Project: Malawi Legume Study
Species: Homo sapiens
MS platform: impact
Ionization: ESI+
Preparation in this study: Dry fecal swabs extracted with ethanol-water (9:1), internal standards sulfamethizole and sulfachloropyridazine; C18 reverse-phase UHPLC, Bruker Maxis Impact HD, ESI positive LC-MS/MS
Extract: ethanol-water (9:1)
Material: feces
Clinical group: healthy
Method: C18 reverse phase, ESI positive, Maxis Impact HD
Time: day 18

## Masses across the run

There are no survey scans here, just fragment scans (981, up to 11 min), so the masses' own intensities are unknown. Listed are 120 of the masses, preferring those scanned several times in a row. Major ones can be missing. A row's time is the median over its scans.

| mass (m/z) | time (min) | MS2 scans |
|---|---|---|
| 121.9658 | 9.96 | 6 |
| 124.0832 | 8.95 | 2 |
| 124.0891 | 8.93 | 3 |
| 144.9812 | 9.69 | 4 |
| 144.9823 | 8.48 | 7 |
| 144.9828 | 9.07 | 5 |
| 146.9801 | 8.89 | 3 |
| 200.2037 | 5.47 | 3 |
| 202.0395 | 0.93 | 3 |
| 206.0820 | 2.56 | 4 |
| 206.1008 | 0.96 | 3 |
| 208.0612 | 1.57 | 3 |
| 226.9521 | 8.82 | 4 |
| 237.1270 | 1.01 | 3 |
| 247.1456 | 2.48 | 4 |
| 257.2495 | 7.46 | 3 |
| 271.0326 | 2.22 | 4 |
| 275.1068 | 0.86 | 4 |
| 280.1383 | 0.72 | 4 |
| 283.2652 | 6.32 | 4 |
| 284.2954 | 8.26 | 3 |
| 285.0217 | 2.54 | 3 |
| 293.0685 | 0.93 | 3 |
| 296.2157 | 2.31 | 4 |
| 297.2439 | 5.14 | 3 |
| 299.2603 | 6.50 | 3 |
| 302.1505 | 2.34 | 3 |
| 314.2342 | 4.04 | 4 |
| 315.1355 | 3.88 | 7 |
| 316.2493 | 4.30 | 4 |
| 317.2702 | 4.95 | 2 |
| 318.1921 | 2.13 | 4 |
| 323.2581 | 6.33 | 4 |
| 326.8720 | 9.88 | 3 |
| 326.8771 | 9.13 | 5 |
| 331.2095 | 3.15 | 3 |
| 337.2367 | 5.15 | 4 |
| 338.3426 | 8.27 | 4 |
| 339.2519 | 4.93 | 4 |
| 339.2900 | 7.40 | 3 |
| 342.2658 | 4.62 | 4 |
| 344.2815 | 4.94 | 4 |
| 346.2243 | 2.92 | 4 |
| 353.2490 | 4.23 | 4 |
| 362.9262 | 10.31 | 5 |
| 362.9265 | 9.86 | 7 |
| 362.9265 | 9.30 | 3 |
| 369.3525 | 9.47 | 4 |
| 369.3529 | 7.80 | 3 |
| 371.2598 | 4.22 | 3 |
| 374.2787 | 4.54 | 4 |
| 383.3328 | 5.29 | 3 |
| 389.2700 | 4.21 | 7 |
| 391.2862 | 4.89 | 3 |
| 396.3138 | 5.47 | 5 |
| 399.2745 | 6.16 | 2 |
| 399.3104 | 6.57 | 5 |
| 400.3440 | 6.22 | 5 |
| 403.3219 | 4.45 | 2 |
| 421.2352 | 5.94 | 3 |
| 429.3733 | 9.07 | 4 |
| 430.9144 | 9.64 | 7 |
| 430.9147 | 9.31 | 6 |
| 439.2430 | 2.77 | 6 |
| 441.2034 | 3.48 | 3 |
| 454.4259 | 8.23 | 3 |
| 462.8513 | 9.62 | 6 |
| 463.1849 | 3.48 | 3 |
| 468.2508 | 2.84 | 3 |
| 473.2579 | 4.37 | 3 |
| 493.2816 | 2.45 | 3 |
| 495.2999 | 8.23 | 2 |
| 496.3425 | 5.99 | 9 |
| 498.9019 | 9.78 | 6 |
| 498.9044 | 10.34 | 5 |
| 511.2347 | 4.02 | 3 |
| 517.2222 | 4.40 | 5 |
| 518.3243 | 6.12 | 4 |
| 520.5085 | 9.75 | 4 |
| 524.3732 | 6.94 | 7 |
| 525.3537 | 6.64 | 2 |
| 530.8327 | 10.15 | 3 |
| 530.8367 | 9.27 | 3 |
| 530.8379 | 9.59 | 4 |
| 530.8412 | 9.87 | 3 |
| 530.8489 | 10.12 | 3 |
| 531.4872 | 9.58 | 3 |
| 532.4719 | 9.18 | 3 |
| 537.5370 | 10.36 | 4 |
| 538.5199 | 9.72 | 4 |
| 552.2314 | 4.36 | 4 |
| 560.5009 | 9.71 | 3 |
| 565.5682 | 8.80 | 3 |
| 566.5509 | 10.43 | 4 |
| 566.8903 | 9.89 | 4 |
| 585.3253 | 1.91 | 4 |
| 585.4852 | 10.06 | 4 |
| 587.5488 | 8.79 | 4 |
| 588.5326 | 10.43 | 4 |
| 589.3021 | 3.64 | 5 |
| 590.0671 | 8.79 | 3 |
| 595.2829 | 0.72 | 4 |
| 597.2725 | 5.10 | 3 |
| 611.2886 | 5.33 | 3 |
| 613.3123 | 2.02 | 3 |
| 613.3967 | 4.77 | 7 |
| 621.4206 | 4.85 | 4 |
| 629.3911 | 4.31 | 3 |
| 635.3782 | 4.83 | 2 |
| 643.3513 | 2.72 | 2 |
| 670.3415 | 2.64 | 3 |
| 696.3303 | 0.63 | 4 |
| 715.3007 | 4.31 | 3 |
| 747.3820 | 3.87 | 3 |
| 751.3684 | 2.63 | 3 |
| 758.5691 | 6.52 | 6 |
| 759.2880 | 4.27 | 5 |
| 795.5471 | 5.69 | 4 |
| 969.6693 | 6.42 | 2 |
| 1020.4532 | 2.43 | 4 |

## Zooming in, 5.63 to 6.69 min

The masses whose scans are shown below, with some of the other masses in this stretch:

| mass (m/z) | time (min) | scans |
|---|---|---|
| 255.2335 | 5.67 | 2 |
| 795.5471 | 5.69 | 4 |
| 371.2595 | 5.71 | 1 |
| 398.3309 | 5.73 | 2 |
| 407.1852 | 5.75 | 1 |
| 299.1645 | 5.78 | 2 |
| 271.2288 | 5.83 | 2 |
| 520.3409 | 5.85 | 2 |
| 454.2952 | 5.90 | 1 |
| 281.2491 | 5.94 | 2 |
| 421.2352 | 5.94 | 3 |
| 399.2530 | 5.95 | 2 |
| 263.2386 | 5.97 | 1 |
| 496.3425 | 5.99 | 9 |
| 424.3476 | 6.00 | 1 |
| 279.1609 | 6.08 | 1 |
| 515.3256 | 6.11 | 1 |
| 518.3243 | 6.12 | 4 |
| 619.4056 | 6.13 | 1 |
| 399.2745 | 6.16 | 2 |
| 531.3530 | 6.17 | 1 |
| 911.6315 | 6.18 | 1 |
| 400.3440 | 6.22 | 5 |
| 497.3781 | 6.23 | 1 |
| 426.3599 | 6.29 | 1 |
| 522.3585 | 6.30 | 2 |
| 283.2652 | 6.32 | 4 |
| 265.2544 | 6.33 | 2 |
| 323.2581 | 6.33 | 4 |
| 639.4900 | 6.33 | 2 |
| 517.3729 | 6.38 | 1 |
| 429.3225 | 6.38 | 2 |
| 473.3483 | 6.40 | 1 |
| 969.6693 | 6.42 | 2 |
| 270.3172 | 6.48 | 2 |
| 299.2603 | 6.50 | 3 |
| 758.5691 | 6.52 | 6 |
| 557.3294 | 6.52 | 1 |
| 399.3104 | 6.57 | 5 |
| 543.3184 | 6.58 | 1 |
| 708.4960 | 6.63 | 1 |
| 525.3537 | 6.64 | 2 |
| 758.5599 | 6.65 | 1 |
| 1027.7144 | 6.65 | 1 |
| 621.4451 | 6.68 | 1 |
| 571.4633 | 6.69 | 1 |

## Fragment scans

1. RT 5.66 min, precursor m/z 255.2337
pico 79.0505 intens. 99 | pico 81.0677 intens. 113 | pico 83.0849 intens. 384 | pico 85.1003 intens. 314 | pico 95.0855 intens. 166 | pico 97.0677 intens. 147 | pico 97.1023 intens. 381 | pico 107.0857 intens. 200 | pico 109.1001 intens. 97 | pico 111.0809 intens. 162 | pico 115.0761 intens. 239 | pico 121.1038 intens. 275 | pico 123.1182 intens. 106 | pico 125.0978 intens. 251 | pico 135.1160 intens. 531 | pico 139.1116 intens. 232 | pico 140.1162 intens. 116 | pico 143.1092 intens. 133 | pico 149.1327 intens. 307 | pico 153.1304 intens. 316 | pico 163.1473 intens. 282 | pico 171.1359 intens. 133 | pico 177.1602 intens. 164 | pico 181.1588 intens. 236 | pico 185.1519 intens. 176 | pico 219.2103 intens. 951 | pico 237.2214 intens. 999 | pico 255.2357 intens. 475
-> The ion is C16H31O2+. (p = 1.00).
Peaks: 83.0849 = C6H11+; 85.1003 = C6H13+; 95.0855 = C7H11+; 97.1023 = C7H13+; 107.0857 = C8H11+; 109.1001 = C8H13+; 111.0809 = C7H11O+; 115.0761 = C6H11O2+; 123.1182 = C9H15+; 135.1160 = C10H15+; 139.1116 = C9H15O+; 181.1588 = C12H21O+ (C4H10O lost); 219.2103 = C16H27+ (2 H2O lost); 237.2214 = C16H29O+ (H2O lost)

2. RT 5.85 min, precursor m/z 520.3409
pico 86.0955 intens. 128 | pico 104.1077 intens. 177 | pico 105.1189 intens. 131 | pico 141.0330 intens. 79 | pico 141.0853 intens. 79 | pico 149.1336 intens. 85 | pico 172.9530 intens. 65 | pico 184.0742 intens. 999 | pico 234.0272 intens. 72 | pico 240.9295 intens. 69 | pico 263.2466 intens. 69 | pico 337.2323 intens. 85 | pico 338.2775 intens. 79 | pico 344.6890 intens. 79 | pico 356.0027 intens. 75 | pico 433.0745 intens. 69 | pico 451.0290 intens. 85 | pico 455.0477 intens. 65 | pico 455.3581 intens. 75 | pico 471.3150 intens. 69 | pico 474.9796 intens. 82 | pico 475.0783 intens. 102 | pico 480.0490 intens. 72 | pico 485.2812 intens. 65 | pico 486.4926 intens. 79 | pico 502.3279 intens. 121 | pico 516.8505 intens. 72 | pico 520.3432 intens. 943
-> [M+H]+ of LPC 18:2, C26H50NO7P (rule-based lipid annotation).
Peaks: 86.0955 = C5H12N+; 104.1077 = C5H14NO+; 149.1336 = C11H17+; 184.0742 = C5H15NO4P+; 502.3279 = C26H49NO6P+ (H2O lost); 520.3432 = C26H51NO7P+ (precursor)

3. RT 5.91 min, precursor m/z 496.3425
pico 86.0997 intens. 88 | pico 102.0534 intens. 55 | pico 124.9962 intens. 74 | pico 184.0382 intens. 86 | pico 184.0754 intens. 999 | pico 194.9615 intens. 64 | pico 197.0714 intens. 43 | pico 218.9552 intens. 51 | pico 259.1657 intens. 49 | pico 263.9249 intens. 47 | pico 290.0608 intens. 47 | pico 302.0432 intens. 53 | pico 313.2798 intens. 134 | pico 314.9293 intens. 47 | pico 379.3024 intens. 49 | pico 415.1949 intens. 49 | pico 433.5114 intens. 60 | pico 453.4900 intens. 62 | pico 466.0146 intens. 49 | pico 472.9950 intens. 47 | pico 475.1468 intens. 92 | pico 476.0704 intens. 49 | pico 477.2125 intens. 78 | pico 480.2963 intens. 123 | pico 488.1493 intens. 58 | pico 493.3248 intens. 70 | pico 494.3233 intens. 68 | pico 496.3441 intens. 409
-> lysophosphatidylcholine; LPC 16:0; C24H50NO7P; [M+H]+.
Peaks: 184.0754 = C12H10NO+; 496.3441 = C24H51NO7P+ (precursor)

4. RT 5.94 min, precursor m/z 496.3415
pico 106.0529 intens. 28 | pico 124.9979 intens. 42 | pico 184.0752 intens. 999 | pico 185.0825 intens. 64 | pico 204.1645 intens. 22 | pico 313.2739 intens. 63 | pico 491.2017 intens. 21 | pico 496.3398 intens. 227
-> The ion is C24H51NO7P+. (p = 1.00). Likely class: Glycerophospholipids.
Peaks: 184.0752 = C12H10NO+; 313.2739 = C19H37O3+; 496.3398 = C24H51NO7P+ (precursor)

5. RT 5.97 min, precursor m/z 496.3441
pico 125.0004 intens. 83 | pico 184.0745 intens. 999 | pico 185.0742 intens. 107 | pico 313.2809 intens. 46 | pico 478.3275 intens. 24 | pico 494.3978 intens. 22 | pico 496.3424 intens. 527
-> The ion is C24H51NO7P+. (p = 0.99). Likely class: Glycerophospholipids.
Peaks: 125.0004 = C2H6O4P+; 496.3424 = C24H51NO7P+ (precursor)

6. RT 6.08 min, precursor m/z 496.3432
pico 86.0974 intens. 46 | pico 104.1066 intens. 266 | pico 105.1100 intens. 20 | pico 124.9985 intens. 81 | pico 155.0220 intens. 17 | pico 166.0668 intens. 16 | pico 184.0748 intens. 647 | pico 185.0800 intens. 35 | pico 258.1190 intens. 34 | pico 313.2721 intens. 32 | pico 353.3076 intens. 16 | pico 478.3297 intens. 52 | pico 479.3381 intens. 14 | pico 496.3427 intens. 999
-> Level 3: C24H50NO7P | [M+H]+ | LPC 16:0 or isomer. Compound class: lysophosphatidylcholine.
Peaks: 86.0974 = C5H12N+; 104.1066 = C5H14NO+; 313.2721 = C19H37O3+; 478.3297 = C24H49NO6P+ (H2O lost); 496.3427 = C24H51NO7P+ (precursor)

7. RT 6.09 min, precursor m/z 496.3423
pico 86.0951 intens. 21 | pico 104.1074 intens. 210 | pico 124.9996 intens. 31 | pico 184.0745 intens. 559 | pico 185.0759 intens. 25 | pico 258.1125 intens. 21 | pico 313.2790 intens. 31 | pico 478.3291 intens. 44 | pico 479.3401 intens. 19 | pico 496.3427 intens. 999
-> Fragments are those of a lysophosphatidylcholine. Mass fits LPC 16:0, C24H50NO7P, as [M+H]+.
Peaks: 104.1074 = C5H14NO+; 124.9996 = C2H6O4P+; 478.3291 = C24H49NO6P+ (H2O lost); 496.3427 = C24H51NO7P+ (precursor)

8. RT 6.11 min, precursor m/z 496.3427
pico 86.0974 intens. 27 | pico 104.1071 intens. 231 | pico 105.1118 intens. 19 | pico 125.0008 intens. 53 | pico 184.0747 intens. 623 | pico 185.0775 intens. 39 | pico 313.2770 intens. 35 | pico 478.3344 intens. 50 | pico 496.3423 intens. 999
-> Level 3: LPC 16:0 | C24H50NO7P | [M+H]+.
Peaks: 86.0974 = C5H12N+; 104.1071 = C5H14NO+; 125.0008 = C2H6O4P+; 496.3423 = C24H51NO7P+ (precursor)

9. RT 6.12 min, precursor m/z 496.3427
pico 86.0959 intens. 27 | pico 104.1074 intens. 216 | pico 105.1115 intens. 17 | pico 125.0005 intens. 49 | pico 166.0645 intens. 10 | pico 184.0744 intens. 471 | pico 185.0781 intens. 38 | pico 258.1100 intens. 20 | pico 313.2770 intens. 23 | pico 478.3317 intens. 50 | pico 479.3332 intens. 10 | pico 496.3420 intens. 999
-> Level 3: LPC 16:0 | C24H50NO7P | [M+H]+.
Peaks: 86.0959 = C5H12N+; 104.1074 = C5H14NO+; 125.0005 = C2H6O4P+; 258.1100 = C8H21NO6P+; 478.3317 = C24H49NO6P+ (H2O lost); 496.3420 = C24H51NO7P+ (precursor)

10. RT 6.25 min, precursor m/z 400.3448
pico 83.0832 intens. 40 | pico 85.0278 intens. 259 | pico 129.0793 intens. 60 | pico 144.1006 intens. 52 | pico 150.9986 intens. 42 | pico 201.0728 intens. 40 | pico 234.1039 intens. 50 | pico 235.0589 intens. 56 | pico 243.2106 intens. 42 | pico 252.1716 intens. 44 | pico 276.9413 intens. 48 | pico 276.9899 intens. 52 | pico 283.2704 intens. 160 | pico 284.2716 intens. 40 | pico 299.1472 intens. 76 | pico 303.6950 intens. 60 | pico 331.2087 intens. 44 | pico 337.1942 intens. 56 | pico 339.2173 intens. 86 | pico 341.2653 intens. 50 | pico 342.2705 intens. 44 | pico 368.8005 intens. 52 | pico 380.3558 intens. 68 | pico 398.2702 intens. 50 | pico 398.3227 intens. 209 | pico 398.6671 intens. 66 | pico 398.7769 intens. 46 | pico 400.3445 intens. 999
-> Lipid: CAR 16:0 (C23H45NO4, [M+H]+).
Peaks: 85.0278 = C4H5O2+; 400.3445 = C23H46NO4+ (precursor)

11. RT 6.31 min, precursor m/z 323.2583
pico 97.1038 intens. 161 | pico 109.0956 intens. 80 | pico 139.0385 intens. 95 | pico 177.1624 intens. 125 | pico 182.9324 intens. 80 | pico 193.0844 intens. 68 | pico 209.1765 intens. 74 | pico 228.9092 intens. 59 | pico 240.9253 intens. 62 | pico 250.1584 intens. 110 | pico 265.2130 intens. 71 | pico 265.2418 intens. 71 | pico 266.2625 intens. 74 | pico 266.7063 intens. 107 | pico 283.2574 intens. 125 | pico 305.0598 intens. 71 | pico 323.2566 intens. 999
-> Best ion formula, uncertain: C20H35O3+. This scan alone may not settle the call.

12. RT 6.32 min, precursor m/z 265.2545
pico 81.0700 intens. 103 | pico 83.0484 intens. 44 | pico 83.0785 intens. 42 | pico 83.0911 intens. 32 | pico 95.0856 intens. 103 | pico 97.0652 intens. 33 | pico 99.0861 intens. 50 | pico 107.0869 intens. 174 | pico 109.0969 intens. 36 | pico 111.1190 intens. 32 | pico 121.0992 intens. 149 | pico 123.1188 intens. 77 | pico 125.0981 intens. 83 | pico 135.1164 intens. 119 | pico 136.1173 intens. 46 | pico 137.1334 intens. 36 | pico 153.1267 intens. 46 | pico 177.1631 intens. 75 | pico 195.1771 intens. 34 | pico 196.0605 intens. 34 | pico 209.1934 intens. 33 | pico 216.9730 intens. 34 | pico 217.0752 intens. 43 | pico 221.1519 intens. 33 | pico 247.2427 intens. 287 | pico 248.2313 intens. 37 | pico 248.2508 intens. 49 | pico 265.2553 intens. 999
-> Neutral losses: H2O to 247.2427. Small ions: 137.1334 C10H17+, 107.0869 C8H11+, 95.0856 C7H11+, 81.0700 C6H9+.

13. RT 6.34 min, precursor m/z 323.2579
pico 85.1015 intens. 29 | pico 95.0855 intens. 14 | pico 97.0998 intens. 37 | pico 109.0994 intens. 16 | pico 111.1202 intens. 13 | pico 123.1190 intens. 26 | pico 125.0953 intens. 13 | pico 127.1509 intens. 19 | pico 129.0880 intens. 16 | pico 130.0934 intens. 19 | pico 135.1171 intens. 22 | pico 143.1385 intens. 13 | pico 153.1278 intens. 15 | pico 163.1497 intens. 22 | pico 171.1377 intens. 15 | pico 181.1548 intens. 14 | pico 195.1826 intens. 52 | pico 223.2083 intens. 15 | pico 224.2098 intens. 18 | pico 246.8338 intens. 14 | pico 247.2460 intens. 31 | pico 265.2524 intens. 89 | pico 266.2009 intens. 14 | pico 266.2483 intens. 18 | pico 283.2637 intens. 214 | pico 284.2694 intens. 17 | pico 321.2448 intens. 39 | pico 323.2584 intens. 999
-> Best ion formula, uncertain: C20H35O3+. (p = 0.87).
Candidates for C20H34O3 [M+H]+, with the chance of each: oxiren-2-yl (Z)-octadec-9-enoate, CCCCCCCCC=CCCCCCCCC(=O)OC1=CO1, p=0.15; 3-[(E)-hexadec-1-enyl]oxolane-2,5-dione, CCCCCCCCCCCCCCC=CC1CC(=O)OC1=O, p=0.12; 3-(14-methylpentadec-1-enyl)oxolane-2,5-dione, CC(C)CCCCCCCCCCCC=CC1CC(=O)OC1=O, p=0.06; other, p=0.67
Peaks: 85.1015 = C6H13+; 95.0855 = C7H11+; 125.0953 = C8H13O+; 135.1171 = C10H15+; 153.1278 = C10H17O+; 171.1377 = C10H19O2+; 265.2524 = C18H33O+ (C2H2O2 lost); 323.2584 = C20H35O3+ (precursor)

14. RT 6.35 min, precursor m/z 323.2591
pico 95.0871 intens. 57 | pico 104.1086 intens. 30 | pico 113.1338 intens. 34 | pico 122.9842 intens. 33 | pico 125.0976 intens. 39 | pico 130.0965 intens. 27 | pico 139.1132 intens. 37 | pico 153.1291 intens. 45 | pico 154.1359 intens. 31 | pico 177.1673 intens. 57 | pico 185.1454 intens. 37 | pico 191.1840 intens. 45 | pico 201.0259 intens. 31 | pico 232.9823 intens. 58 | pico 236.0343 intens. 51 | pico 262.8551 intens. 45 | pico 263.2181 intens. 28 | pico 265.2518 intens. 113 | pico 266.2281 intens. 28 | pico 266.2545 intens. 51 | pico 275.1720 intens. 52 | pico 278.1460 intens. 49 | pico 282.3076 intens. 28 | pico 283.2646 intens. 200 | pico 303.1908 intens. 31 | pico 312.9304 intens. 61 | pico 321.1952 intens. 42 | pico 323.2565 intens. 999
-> Best ion formula, uncertain: C20H35O3+.

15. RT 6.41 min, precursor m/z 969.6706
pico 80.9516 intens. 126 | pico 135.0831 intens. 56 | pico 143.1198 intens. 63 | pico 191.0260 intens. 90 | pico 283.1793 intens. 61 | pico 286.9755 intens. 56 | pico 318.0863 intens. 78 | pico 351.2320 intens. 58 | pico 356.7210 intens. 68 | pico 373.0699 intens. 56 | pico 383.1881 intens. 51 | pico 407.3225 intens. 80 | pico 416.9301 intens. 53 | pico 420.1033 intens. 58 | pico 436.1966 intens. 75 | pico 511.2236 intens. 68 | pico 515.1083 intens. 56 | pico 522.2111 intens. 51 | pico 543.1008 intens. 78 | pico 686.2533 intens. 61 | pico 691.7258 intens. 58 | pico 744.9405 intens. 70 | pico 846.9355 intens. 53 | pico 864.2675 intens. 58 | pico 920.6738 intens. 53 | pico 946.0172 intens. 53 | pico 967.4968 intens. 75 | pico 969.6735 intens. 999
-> The ion is C48H98NaO17+. This ion alone may not settle the call.

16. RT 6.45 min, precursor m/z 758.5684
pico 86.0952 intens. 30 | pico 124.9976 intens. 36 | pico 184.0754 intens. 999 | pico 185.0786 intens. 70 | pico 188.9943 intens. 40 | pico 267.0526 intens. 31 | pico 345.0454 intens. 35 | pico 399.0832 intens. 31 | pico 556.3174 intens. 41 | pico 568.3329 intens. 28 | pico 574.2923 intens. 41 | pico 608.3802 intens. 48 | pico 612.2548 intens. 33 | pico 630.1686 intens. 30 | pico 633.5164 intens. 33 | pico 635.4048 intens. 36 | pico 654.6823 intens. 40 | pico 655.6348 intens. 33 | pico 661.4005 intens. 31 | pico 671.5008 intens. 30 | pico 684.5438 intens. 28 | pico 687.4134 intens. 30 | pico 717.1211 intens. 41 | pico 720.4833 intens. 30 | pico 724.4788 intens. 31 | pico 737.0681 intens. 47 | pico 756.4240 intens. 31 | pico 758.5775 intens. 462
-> Fragments are those of a phosphatidylcholine. Mass fits PC 34:2, C42H80NO8P, as [M+H]+.
Peaks: 184.0754 = C12H10NO+; 758.5775 = C42H81NO8P+ (precursor)

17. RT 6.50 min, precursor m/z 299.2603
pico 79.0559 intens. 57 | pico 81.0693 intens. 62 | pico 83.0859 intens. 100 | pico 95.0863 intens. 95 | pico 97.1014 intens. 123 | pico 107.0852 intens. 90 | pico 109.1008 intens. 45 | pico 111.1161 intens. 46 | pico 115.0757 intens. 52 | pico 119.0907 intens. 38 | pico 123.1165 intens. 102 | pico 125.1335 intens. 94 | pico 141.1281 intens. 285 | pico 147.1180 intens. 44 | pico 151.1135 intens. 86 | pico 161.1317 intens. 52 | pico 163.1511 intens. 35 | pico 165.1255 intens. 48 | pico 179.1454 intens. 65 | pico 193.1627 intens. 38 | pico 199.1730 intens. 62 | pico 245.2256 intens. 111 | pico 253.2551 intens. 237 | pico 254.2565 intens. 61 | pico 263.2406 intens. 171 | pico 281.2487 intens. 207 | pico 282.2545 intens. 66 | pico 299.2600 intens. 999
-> Ion C18H35O3+, likely [M+H]+ of C18H34O3; structure open. (p = 0.86).
Candidates for C18H34O3 [M+H]+, with the chance of each: 10-Oxooctadecanoic acid, CCCCCCCCC(=O)CCCCCCCCC(=O)O, p=0.26; FA 18:1+1O, CCCCCCCCC1OC1CCCCCCCC(=O)O, p=0.05; other, p=0.69
Peaks: 81.0693 = C6H9+; 83.0859 = C6H11+; 95.0863 = C7H11+; 97.1014 = C7H13+; 107.0852 = C8H11+; 109.1008 = C8H13+; 111.1161 = C8H15+; 115.0757 = C6H11O2+; 123.1165 = C9H15+; 125.1335 = C9H17+; 141.1281 = C9H17O+; 147.1180 = C11H15+; 161.1317 = C12H17+; 245.2256 = C18H29+ (3 H2O lost); 281.2487 = C18H33O2+ (H2O lost); 299.2600 = C18H35O3+ (precursor)

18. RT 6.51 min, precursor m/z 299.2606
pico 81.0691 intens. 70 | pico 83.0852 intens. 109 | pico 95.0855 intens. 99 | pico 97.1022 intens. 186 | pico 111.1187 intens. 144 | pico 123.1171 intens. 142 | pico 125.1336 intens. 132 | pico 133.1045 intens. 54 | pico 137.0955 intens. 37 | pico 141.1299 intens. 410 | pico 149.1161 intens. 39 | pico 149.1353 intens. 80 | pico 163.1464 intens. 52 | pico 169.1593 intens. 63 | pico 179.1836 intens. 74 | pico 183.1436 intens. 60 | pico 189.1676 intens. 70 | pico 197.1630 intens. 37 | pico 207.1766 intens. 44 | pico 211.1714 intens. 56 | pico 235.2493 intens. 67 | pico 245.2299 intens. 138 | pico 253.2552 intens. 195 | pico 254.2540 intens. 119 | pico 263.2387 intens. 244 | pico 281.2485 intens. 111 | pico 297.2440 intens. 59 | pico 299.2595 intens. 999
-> The ion is C18H35O3+. This scan alone may not settle the call.

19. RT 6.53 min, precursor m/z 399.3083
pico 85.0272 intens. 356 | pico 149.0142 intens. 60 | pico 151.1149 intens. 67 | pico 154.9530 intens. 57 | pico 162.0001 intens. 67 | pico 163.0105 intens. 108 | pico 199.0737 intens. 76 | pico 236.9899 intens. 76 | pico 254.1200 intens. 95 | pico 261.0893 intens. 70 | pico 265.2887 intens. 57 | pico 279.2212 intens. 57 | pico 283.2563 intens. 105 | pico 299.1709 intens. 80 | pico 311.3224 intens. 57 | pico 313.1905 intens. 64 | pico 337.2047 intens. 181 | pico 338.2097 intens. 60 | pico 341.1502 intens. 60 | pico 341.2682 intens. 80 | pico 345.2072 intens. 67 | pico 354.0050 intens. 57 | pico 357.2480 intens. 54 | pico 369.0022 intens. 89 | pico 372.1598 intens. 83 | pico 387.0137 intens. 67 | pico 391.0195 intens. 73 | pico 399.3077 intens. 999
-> The ion is C21H44NaO5+. This ion alone may not settle the call.

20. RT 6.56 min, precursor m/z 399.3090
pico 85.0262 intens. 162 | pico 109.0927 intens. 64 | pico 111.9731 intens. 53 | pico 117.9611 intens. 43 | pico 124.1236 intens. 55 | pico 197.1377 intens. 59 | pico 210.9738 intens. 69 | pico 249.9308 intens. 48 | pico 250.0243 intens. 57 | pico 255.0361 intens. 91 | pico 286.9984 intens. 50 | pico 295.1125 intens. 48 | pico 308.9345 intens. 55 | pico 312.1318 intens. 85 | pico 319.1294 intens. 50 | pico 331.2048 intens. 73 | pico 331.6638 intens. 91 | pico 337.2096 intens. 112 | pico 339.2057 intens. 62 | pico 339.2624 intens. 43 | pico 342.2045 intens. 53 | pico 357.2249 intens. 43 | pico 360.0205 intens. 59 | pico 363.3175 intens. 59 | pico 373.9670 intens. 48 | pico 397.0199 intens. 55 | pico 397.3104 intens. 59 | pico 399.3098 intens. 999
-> Best ion formula, uncertain: C21H44NaO5+. This ion alone may not settle the call.

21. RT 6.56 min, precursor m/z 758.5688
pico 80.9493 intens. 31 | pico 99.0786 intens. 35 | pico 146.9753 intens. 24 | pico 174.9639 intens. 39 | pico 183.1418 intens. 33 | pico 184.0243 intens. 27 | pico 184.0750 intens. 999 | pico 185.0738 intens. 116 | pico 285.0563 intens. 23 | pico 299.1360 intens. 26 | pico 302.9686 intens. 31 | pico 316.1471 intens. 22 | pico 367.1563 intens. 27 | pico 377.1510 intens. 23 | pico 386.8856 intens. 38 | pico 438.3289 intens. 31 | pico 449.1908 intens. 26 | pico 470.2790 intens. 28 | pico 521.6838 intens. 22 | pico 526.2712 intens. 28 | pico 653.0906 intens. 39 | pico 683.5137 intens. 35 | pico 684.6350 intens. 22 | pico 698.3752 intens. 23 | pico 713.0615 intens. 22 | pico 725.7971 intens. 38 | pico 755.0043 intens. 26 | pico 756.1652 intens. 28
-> Fragments are those of a phosphatidylcholine. Mass fits PC 34:2, C42H80NO8P, as [M+H]+.
Peaks: 184.0750 = C12H10NO+

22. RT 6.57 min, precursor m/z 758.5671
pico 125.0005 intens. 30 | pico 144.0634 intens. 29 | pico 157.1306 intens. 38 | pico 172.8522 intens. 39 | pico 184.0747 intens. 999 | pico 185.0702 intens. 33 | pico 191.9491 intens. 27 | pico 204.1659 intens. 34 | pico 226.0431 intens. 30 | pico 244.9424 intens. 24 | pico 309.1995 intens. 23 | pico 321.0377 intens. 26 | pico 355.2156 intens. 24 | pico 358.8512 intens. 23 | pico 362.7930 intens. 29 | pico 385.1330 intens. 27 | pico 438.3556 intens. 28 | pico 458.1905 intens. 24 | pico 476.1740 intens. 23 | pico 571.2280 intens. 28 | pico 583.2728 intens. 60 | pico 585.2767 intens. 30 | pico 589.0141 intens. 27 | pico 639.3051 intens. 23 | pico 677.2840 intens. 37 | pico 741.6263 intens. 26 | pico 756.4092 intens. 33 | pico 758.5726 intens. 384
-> phosphatidylcholine; PC 34:2; C42H80NO8P; [M+H]+.

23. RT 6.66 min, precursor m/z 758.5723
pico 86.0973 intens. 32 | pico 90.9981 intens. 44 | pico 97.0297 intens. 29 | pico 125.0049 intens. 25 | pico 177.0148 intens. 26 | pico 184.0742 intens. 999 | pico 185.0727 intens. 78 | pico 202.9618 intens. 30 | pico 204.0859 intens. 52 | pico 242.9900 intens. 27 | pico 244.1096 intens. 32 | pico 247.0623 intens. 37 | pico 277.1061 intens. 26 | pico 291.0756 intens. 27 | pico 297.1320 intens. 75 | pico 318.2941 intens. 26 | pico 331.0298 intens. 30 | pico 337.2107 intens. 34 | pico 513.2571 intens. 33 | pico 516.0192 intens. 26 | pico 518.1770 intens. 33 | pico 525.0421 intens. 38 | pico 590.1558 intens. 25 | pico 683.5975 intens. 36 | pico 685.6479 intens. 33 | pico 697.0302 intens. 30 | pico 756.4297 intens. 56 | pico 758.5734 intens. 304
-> Level 3: PC 34:2 | C42H80NO8P | [M+H]+.
Peaks: 184.0742 = C5H15NO4P+; 204.0859 = C8H14NO5+; 758.5734 = C42H81NO8P+ (precursor)

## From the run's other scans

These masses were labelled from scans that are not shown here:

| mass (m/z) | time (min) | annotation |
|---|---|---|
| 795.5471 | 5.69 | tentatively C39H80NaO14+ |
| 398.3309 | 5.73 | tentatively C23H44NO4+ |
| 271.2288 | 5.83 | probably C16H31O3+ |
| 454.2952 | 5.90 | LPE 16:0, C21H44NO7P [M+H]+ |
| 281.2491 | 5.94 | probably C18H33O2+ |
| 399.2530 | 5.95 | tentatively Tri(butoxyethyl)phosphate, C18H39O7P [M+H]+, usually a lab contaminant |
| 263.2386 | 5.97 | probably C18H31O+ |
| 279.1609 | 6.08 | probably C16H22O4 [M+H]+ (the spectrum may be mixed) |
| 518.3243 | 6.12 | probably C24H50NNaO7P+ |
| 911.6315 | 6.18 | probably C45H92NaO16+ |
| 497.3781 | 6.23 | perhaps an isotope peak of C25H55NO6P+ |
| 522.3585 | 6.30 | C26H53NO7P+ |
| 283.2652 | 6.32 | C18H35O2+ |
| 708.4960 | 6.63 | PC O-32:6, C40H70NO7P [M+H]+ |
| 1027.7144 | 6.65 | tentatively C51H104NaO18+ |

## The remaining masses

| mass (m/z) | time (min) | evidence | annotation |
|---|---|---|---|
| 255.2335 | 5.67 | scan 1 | C16H31O2+ |
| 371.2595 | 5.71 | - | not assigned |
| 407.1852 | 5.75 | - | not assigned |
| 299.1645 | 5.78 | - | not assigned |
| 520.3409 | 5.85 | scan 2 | LPC 18:2, C26H50NO7P [M+H]+ |
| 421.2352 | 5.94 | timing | probably [M+Na]+ of the molecule that gives 399.2530 (tentatively Tri(butoxyethyl)phosphate), usually a lab contaminant |
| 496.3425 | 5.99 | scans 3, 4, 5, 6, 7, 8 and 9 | LPC 16:0, C24H50NO7P [M+H]+ |
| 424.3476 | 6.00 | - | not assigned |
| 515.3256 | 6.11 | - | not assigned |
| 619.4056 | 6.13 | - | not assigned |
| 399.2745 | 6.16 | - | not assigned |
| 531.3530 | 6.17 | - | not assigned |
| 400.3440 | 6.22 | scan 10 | CAR 16:0, C23H45NO4 [M+H]+ |
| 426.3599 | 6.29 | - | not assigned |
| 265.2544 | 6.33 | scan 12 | not assigned |
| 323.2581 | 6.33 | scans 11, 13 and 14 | tentatively C20H35O3+ |
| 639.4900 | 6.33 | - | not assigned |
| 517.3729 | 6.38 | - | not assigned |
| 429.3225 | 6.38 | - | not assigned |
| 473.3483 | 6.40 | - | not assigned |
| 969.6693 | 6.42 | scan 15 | probably C48H98NaO17+ |
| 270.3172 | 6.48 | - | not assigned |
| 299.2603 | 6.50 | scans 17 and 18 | probably C18H34O3 [M+H]+ |
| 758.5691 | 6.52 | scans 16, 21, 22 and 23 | PC 34:2, C42H80NO8P [M+H]+ |
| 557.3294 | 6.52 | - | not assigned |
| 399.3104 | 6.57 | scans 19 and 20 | probably C21H44NaO5+ |
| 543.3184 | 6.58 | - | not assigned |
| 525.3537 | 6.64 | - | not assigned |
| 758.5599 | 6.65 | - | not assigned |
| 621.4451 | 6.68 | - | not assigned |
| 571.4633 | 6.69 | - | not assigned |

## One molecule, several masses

- At 5.95 min, 2 masses probably come from one molecule, tentatively Tri(butoxyethyl)phosphate (C18H39O7P), usually a lab contaminant: 399.2530 [M+H]+ and 421.2352 [M+Na]+.